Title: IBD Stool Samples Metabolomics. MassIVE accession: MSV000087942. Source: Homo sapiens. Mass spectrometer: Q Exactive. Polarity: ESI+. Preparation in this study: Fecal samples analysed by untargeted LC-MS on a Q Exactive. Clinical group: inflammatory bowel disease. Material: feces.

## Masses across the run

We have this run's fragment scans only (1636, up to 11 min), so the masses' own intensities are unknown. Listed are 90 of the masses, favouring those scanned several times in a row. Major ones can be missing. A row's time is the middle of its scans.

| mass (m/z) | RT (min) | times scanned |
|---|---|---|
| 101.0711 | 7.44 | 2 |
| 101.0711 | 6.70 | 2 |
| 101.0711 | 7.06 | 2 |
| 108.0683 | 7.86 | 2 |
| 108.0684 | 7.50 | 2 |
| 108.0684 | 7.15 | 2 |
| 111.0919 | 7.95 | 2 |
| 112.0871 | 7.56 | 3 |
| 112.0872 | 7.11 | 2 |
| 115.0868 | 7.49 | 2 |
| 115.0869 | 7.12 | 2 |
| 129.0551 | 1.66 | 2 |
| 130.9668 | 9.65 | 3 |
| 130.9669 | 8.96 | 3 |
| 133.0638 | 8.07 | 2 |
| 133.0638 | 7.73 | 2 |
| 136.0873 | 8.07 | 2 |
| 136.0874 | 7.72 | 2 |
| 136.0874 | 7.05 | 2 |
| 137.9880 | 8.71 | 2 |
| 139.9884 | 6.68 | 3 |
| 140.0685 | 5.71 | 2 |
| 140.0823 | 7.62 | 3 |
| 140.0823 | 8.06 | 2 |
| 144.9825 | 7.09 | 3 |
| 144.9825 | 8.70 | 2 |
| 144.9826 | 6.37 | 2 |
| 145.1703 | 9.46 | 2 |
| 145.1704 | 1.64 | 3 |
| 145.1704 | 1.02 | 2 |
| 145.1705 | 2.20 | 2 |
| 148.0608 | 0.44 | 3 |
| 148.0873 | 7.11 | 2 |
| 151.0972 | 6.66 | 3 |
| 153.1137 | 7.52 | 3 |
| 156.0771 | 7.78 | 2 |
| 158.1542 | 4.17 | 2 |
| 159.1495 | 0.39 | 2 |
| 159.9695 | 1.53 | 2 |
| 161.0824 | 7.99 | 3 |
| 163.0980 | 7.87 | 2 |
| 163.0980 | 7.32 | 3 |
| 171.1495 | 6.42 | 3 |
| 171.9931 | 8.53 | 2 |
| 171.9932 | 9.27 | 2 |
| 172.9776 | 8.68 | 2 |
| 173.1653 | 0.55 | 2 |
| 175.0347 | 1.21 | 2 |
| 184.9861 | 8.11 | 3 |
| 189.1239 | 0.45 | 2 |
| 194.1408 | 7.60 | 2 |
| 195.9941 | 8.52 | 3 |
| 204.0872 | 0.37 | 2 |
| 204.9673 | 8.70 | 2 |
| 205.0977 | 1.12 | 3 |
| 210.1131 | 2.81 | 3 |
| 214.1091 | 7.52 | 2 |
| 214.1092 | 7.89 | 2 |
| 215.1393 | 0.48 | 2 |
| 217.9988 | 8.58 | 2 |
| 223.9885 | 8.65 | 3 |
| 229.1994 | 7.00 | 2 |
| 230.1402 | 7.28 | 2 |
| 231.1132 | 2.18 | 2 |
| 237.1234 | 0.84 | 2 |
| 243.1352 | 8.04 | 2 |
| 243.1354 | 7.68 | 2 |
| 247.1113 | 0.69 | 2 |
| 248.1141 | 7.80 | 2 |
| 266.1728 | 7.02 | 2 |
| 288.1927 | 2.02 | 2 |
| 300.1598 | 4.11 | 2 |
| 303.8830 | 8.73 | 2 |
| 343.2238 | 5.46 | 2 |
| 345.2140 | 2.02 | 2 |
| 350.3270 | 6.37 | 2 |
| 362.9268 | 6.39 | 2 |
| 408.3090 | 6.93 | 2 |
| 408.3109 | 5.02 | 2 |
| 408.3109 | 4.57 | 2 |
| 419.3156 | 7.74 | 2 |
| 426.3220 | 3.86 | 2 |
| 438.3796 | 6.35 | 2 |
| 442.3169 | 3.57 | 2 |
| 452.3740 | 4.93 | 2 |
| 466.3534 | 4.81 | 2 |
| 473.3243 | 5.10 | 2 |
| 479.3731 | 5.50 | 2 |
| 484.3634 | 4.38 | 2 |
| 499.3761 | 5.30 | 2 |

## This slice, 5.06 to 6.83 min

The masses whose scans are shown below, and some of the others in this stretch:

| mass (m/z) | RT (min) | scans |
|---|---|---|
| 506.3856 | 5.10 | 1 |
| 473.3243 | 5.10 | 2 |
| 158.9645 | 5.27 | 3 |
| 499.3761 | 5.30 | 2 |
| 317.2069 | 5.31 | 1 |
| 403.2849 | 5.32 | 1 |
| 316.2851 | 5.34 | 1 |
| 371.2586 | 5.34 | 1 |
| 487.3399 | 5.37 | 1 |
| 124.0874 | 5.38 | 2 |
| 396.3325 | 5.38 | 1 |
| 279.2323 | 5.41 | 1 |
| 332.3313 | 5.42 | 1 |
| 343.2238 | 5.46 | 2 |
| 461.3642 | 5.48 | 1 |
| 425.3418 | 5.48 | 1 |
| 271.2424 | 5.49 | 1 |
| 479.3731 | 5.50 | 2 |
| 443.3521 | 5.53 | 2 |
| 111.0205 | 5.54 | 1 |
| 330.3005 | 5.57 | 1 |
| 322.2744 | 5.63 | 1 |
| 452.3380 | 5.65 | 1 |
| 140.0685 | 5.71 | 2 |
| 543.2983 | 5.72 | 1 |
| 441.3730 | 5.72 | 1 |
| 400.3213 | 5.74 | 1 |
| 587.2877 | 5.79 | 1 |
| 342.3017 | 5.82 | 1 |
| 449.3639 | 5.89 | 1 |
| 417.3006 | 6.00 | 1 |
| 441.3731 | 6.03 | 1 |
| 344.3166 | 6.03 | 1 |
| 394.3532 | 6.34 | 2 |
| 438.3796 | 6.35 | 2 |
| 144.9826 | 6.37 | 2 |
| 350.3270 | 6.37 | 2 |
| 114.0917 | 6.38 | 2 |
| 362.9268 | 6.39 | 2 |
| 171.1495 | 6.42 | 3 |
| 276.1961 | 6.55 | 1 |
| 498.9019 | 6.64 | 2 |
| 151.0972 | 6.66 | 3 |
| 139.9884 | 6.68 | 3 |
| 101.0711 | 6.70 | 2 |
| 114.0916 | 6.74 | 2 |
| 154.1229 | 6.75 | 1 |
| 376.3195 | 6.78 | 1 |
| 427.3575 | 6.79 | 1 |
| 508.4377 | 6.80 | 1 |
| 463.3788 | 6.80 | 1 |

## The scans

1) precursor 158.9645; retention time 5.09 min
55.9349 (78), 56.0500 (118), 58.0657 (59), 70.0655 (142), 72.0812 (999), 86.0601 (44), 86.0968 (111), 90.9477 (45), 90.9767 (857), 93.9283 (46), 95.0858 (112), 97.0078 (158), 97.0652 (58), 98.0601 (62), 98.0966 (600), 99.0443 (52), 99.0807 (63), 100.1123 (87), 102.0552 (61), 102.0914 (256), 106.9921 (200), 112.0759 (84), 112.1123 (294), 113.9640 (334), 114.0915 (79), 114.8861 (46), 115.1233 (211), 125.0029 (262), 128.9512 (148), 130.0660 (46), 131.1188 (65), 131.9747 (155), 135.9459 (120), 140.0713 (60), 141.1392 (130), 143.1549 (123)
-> No formula scored well. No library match.

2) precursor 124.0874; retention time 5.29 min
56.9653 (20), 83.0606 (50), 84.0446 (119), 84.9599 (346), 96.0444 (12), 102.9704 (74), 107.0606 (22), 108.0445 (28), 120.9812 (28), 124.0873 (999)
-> Tentative composition C6H10N3+. This spectrum alone may not be enough to confirm it.

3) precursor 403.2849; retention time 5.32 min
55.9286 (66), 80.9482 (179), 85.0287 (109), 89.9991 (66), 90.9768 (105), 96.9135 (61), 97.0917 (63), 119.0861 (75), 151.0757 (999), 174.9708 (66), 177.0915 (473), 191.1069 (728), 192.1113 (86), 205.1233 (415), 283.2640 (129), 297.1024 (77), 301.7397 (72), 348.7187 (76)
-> The ion is C25H39O4+. (p = 1.00).
Peak formulas, by exact mass: 85.0287 = C4H5O2+; 119.0861 = C9H11+; 151.0757 = C9H11O2+; 177.0915 = C11H13O2+; 191.1069 = C12H15O2+; 205.1233 = C13H17O2+; 283.2640 = C18H35O2+

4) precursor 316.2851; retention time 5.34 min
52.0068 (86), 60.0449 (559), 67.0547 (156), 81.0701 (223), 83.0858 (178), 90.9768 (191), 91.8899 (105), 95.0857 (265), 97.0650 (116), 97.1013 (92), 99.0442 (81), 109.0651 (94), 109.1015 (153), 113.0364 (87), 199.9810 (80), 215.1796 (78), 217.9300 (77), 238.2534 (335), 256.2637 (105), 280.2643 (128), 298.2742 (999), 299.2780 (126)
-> Likely the lipid Cer 18:0;O2 (C18H37NO3, [M+H]+). (p = 0.73).
Peak formulas, by exact mass: 60.0449 = C2H6NO+; 67.0547 = C5H7+; 81.0701 = C6H9+; 83.0858 = C6H11+; 95.0857 = C7H11+; 97.0650 = C6H9O+; 97.1013 = C7H13+; 99.0442 = C5H7O2+; 109.0651 = C7H9O+; 109.1015 = C8H13+; 238.2534 = C16H32N+; 256.2637 = C16H34NO+; 280.2643 = C18H34NO+; 298.2742 = C18H36NO2+

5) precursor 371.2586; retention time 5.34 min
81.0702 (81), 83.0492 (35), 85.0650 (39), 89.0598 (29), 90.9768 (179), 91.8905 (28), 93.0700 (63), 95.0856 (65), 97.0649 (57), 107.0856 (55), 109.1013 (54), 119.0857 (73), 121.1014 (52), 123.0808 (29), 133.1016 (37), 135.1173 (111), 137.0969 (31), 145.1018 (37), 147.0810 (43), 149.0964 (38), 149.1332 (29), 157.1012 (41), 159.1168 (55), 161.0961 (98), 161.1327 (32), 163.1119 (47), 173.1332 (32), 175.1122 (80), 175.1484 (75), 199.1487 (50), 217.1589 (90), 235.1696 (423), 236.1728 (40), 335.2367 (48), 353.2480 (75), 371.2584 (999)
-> Tentatively 3-oxochola-4,6-dien-24-oate, CC(CCC(=O)O)C1CCC2C3C=CC4=CC(=O)CCC4(C)C3CCC12C (C24H34O3, [M+H]+). (p = 0.53). Class: Steroids and steroid derivatives.
Peak formulas, by exact mass: 81.0702 = C6H9+; 83.0492 = C5H7O+; 85.0650 = C5H9O+; 93.0700 = C7H9+; 95.0856 = C7H11+; 97.0649 = C6H9O+; 107.0856 = C8H11+; 109.1013 = C8H13+; 119.0857 = C9H11+; 121.1014 = C9H13+; 123.0808 = C8H11O+; 133.1016 = C10H13+; 135.1173 = C10H15+; 137.0969 = C9H13O+; 145.1018 = C11H13+; 147.0810 = C10H11O+; 149.0964 = C10H13O+; 149.1332 = C11H17+; 157.1012 = C12H13+; 159.1168 = C12H15+; 161.0961 = C11H13O+; 161.1327 = C12H17+; 163.1119 = C11H15O+; 173.1332 = C13H17+; 175.1122 = C12H15O+; 175.1484 = C13H19+; 199.1487 = C15H19+; 217.1589 = C15H21O+; 235.1696 = C15H23O2+; 335.2367 = C24H31O+; 353.2480 = C24H33O2+; 371.2584 = C24H35O3+ (precursor)
Structure candidates for C24H34O3 [M+H]+, most likely first: 3-oxochola-4,6-dien-24-oate, CC(CCC(=O)O)C1CCC2C3C=CC4=CC(=O)CCC4(C)C3CCC12C (53%); C=CCC1CC2=CC(=O)CCC2(C)C2CCC3(C)C(CC(=O)O)CCC3C12 (10%); CC(CC(=O)O)C1CCC2C3C=CC4=CC(=O)CC(C)C4(C)C3CCC12C (7%); CC(CCC(=O)O)C1CCC2C3C(=O)C=C4C=CCCC4(C)C3CCC12C (in silico) (3%); something else (27%)

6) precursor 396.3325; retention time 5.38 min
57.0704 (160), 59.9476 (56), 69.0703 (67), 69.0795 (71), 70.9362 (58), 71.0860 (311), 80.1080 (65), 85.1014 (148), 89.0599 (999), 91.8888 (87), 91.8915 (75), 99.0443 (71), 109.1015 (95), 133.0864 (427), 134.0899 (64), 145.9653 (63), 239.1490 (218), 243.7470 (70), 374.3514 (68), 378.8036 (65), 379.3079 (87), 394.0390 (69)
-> Tentatively 2-[2-[2-[2-(2-decoxyethoxy)ethoxy]ethoxy]ethoxy]ethanol, CCCCCCCCCCOCCOCCOCCOCCOCCO or a related isomer (C20H42O6, [M+NH4]+). (p = 0.62).
Peak formulas, by exact mass: 57.0704 = C4H9+; 69.0703 = C5H9+; 71.0860 = C5H11+; 85.1014 = C6H13+; 89.0599 = C4H9O2+; 99.0443 = C5H7O2+; 109.1015 = C8H13+; 133.0864 = C6H13O3+; 239.1490 = C10H23O6+

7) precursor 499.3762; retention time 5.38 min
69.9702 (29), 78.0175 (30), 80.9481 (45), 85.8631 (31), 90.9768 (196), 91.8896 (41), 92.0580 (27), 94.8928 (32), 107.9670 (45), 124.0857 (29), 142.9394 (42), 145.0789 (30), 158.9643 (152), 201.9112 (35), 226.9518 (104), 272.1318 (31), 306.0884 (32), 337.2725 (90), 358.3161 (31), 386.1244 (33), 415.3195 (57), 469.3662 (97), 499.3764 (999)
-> Tentative composition C30H52NaO4+. A better scan would help confirm this.

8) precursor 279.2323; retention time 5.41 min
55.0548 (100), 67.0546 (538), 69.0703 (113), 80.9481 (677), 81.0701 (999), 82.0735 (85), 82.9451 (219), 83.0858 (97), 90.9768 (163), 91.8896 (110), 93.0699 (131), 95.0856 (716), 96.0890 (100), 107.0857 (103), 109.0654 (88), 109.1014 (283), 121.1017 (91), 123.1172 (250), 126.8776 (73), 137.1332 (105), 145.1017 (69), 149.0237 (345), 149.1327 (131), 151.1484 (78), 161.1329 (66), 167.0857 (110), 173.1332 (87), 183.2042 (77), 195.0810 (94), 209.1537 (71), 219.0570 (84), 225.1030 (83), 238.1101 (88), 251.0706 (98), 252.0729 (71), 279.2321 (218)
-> A weak lead: FA 18:2;O, C18H32O3, [M+H-H2O]+. (p = 0.53).
Peak formulas, by exact mass: 55.0548 = C4H7+; 67.0546 = C5H7+; 69.0703 = C5H9+; 81.0701 = C6H9+; 83.0858 = C6H11+; 93.0699 = C7H9+; 95.0856 = C7H11+; 107.0857 = C8H11+; 109.0654 = C7H9O+; 109.1014 = C8H13+; 121.1017 = C9H13+; 123.1172 = C9H15+; 137.1332 = C10H17+; 145.1017 = C11H13+; 149.1327 = C11H17+; 151.1484 = C11H19+; 161.1329 = C12H17+; 209.1537 = C13H21O2+; 279.2321 = C18H31O2+ (precursor)

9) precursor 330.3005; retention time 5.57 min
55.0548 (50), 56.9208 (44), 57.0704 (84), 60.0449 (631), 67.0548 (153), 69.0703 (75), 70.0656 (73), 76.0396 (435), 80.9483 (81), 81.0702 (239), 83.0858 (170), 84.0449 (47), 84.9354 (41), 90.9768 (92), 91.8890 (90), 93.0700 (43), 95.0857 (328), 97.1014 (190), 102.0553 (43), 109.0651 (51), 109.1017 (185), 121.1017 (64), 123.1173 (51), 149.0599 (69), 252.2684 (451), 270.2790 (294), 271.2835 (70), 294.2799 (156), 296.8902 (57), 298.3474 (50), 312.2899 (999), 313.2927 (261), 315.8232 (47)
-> C19H40NO3+; most likely C19H39NO3 as [M+H]+. No structure assigned. (p = 0.96). Class: Sphingolipids.
Peak formulas, by exact mass: 55.0548 = C4H7+; 57.0704 = C4H9+; 60.0449 = C2H6NO+; 67.0548 = C5H7+; 69.0703 = C5H9+; 70.0656 = C4H8N+; 76.0396 = C2H6NO2+; 81.0702 = C6H9+; 83.0858 = C6H11+; 84.0449 = C4H6NO+; 93.0700 = C7H9+; 95.0857 = C7H11+; 97.1014 = C7H13+; 102.0553 = C4H8NO2+; 109.0651 = C7H9O+; 109.1017 = C8H13+; 121.1017 = C9H13+; 123.1173 = C9H15+; 252.2684 = C17H34N+; 270.2790 = C17H36NO+; 294.2799 = C19H36NO+; 312.2899 = C19H38NO2+

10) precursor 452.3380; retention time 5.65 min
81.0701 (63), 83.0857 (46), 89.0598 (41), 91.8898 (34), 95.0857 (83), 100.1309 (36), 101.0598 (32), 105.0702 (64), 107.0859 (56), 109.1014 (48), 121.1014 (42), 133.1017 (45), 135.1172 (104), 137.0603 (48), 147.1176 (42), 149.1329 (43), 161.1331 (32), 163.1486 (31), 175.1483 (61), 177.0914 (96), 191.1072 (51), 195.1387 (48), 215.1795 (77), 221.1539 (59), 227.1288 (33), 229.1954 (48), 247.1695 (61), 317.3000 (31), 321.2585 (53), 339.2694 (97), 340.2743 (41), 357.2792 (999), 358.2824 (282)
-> The ion is C26H46NO5+. (p = 1.00). Class: Steroids and steroid derivatives.
Peak formulas, by exact mass: 81.0701 = C6H9+; 83.0857 = C6H11+; 95.0857 = C7H11+; 105.0702 = C8H9+; 107.0859 = C8H11+; 109.1014 = C8H13+; 121.1014 = C9H13+; 133.1017 = C10H13+; 135.1172 = C10H15+; 137.0603 = C8H9O2+; 147.1176 = C11H15+; 149.1329 = C11H17+; 175.1483 = C13H19+; 177.0914 = C11H13O2+; 191.1072 = C12H15O2+; 195.1387 = C12H19O2+; 215.1795 = C16H23+; 221.1539 = C14H21O2+; 229.1954 = C17H25+; 247.1695 = C16H23O2+; 321.2585 = C24H33+; 339.2694 = C24H35O+; 357.2792 = C24H37O2+

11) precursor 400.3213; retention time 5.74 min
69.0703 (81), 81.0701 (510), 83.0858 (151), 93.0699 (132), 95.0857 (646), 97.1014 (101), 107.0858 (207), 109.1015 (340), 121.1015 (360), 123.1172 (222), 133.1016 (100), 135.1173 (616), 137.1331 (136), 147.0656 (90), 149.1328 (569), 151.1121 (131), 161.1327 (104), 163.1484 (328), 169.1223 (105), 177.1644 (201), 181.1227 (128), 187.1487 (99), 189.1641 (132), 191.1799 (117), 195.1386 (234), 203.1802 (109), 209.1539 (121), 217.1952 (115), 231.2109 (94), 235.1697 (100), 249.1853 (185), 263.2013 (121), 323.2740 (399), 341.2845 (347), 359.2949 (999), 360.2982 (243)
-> The ion is C26H42NO2+. (p = 0.97). Class: Steroids and steroid derivatives.
Peak formulas, by exact mass: 69.0703 = C5H9+; 81.0701 = C6H9+; 83.0858 = C6H11+; 93.0699 = C7H9+; 95.0857 = C7H11+; 97.1014 = C7H13+; 107.0858 = C8H11+; 109.1015 = C8H13+; 121.1015 = C9H13+; 123.1172 = C9H15+; 133.1016 = C10H13+; 135.1173 = C10H15+; 137.1331 = C10H17+; 149.1328 = C11H17+; 151.1121 = C10H15O+; 161.1327 = C12H17+; 163.1484 = C12H19+; 169.1223 = C10H17O2+; 177.1644 = C13H21+; 181.1227 = C11H17O2+; 187.1487 = C14H19+; 189.1641 = C14H21+; 191.1799 = C14H23+; 195.1386 = C12H19O2+; 203.1802 = C15H23+; 209.1539 = C13H21O2+; 217.1952 = C16H25+; 231.2109 = C17H27+; 235.1697 = C15H23O2+; 249.1853 = C16H25O2+; 263.2013 = C17H27O2+; 323.2740 = C24H35+; 341.2845 = C24H37O+; 359.2949 = C24H39O2+

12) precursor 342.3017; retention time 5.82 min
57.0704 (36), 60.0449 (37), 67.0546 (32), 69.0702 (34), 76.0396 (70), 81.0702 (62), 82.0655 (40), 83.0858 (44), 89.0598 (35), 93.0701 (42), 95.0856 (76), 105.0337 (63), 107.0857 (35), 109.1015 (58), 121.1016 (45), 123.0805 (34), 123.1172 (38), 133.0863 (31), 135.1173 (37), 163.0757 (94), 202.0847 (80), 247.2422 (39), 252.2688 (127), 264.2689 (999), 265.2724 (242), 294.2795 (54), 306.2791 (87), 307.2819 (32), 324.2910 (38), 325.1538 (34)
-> Level 3: C20H39NO3 | [M+H]+ | Cer 18:1;O2/2:0 or isomer. Belongs to ceramide.
Peak formulas, by exact mass: 57.0704 = C4H9+; 60.0449 = C2H6NO+; 67.0546 = C5H7+; 69.0702 = C5H9+; 81.0702 = C6H9+; 82.0655 = C5H8N+; 83.0858 = C6H11+; 93.0701 = C7H9+; 95.0856 = C7H11+; 107.0857 = C8H11+; 109.1015 = C8H13+; 121.1016 = C9H13+; 123.1172 = C9H15+; 135.1173 = C10H15+; 247.2422 = C18H31+; 252.2688 = C17H34N+; 264.2689 = C18H34N+; 294.2795 = C19H36NO+; 306.2791 = C20H36NO+; 324.2910 = C20H38NO2+

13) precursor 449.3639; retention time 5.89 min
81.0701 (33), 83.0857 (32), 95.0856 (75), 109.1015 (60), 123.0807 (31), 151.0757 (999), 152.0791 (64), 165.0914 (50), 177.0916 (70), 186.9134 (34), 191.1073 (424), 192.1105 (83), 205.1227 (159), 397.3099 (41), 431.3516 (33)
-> C28H49O4+; most likely C28H48O4 as [M+H]+. No structure assigned. (p = 0.95). Class: Prenol lipids.
Peak formulas, by exact mass: 95.0856 = C7H11+; 109.1015 = C8H13+; 151.0757 = C9H11O2+; 165.0914 = C10H13O2+; 177.0916 = C11H13O2+; 191.1073 = C12H15O2+; 205.1227 = C13H17O2+; 397.3099 = C27H41O2+

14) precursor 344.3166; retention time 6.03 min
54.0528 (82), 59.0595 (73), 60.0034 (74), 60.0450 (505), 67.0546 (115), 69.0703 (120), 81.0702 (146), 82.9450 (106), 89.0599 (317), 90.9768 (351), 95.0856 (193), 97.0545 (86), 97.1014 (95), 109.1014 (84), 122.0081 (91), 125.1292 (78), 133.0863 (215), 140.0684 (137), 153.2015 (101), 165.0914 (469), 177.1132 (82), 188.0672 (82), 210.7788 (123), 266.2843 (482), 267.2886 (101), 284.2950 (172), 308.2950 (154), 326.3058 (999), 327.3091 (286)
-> Likely the lipid Cer 20:0;O2 (C20H41NO3, [M+H]+). (p = 0.77).
Peak formulas, by exact mass: 60.0450 = C2H6NO+; 67.0546 = C5H7+; 69.0703 = C5H9+; 81.0702 = C6H9+; 95.0856 = C7H11+; 97.1014 = C7H13+; 109.1014 = C8H13+; 266.2843 = C18H36N+; 284.2950 = C18H38NO+; 308.2950 = C20H38NO+; 326.3058 = C20H40NO2+

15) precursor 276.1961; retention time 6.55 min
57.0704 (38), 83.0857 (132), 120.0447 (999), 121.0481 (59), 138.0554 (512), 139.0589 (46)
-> The ion is C17H26NO2+. (p = 1.00).
Peak formulas, by exact mass: 83.0857 = C6H11+; 120.0447 = C7H6NO+; 138.0554 = C7H8NO2+

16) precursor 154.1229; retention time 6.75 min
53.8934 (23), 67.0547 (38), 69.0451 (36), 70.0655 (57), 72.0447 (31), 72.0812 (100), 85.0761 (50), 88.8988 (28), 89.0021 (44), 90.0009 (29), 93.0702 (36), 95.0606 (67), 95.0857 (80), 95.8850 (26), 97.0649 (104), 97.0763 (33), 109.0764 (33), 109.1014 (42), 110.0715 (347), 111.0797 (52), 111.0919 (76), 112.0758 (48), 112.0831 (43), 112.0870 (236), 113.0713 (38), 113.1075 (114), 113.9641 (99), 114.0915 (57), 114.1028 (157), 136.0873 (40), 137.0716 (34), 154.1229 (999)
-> Tentative composition C9H16NO+.

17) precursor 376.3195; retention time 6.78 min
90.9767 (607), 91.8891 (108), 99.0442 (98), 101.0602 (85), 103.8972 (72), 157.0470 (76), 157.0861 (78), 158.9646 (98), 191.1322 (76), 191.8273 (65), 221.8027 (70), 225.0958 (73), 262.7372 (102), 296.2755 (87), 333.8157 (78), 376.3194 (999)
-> Tentative composition C22H43NNaO2+. This ion alone may not settle the call.

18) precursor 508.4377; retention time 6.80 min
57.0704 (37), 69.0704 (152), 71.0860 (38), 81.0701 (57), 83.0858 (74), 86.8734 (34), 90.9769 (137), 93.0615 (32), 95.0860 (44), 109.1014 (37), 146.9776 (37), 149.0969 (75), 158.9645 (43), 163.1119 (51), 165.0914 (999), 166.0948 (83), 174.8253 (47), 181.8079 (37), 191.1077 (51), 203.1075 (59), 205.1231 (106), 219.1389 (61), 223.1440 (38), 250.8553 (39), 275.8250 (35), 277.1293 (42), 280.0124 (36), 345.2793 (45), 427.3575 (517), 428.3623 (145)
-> C31H58NO4+; most likely C31H54O4 as [M+NH4]+. No structure assigned. (p = 0.84). Class: Prenol lipids.
Peak formulas, by exact mass: 69.0704 = C5H9+; 81.0701 = C6H9+; 83.0858 = C6H11+; 95.0860 = C7H11+; 149.0969 = C10H13O+; 163.1119 = C11H15O+; 165.0914 = C10H13O2+; 191.1077 = C12H15O2+; 203.1075 = C13H15O2+; 205.1231 = C13H17O2+; 219.1389 = C14H19O2+; 427.3575 = C29H47O2+

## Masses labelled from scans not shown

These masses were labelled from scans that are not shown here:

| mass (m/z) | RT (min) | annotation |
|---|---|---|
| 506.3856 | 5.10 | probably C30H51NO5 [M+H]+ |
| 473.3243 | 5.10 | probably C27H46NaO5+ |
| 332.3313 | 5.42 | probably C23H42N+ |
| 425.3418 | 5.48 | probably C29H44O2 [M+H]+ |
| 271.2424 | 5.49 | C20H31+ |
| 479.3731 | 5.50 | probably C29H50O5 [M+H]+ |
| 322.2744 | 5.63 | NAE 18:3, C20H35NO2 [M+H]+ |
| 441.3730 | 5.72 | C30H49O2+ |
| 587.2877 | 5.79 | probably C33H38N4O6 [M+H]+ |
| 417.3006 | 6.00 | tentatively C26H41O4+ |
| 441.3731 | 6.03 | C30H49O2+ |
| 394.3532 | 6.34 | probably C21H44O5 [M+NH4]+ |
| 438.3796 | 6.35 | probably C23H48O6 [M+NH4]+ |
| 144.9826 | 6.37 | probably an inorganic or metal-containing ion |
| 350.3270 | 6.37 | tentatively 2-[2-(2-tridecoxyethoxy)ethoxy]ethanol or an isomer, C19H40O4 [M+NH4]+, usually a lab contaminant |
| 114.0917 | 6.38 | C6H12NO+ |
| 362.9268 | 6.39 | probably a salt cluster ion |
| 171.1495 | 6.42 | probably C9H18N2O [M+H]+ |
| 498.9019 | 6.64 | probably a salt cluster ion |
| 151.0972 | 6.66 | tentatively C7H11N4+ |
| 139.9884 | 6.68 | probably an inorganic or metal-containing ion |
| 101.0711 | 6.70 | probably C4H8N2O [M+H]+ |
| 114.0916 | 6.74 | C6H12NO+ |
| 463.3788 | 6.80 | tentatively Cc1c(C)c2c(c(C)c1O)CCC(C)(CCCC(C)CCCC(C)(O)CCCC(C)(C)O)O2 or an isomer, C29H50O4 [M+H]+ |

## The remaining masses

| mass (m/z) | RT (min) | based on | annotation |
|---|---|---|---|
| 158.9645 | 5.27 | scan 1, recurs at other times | not assigned (perhaps background, or a peak's tail) |
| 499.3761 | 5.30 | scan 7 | tentatively C30H52NaO4+ |
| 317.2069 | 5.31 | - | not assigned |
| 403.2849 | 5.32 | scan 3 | C25H39O4+ |
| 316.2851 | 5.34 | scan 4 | likely Cer 18:0;O2, C18H37NO3 [M+H]+ |
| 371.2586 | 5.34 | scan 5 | tentatively 3-oxochola-4,6-dien-24-oate, C24H34O3 [M+H]+ |
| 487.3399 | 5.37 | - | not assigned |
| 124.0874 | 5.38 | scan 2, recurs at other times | tentatively C6H10N3+ (perhaps background, or a peak's tail) |
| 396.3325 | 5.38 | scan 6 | tentatively 2-[2-[2-[2-(2-decoxyethoxy)ethoxy]ethoxy]ethoxy]ethanol or an isomer, C20H42O6 [M+NH4]+, usually a lab contaminant |
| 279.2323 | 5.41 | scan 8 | tentatively FA 18:2;O, C18H32O3 [M+H-H2O]+ |
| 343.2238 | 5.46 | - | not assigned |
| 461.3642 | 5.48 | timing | probably [M+H-H2O]+ of the molecule that gives 479.3731 (C29H50O5) |
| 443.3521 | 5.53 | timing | probably [M+H-2H2O]+ of the molecule that gives 479.3731 (C29H50O5) |
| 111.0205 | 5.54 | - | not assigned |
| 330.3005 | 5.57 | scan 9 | probably C19H39NO3 [M+H]+ |
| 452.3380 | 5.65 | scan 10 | C26H46NO5+ |
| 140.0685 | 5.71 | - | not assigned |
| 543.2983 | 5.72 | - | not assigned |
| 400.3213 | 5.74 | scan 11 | C26H42NO2+ |
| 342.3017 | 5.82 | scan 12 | tentatively Cer 18:1;O2/2:0 or an isomer, C20H39NO3 [M+H]+ |
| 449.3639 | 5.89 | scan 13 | probably C28H48O4 [M+H]+ |
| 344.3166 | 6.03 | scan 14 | likely Cer 20:0;O2, C20H41NO3 [M+H]+ |
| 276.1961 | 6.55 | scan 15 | C17H26NO2+ |
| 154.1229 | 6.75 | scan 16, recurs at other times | tentatively C9H16NO+ (perhaps background, or a peak's tail) |
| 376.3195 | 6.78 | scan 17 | tentatively C22H43NNaO2+ |
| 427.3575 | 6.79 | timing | probably [M+H-2H2O]+ of the molecule that gives 463.3788 (C29H50O4) |
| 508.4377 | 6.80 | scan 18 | probably C31H54O4 [M+NH4]+ |

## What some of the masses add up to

- At 5.50 min, 3 masses probably come from one molecule, C29H50O5: 479.3731 [M+H]+, 461.3642 [M+H-H2O]+ and 443.3521 [M+H-2H2O]+.
- At 6.80 min, 2 masses probably come from one molecule, tentatively Cc1c(C)c2c(c(C)c1O)CCC(C)(CCCC(C)CCCC(C)(O)CCCC(C)(C)O)O2 or an isomer (C29H50O4): 463.3788 [M+H]+ and 427.3575 [M+H-2H2O]+.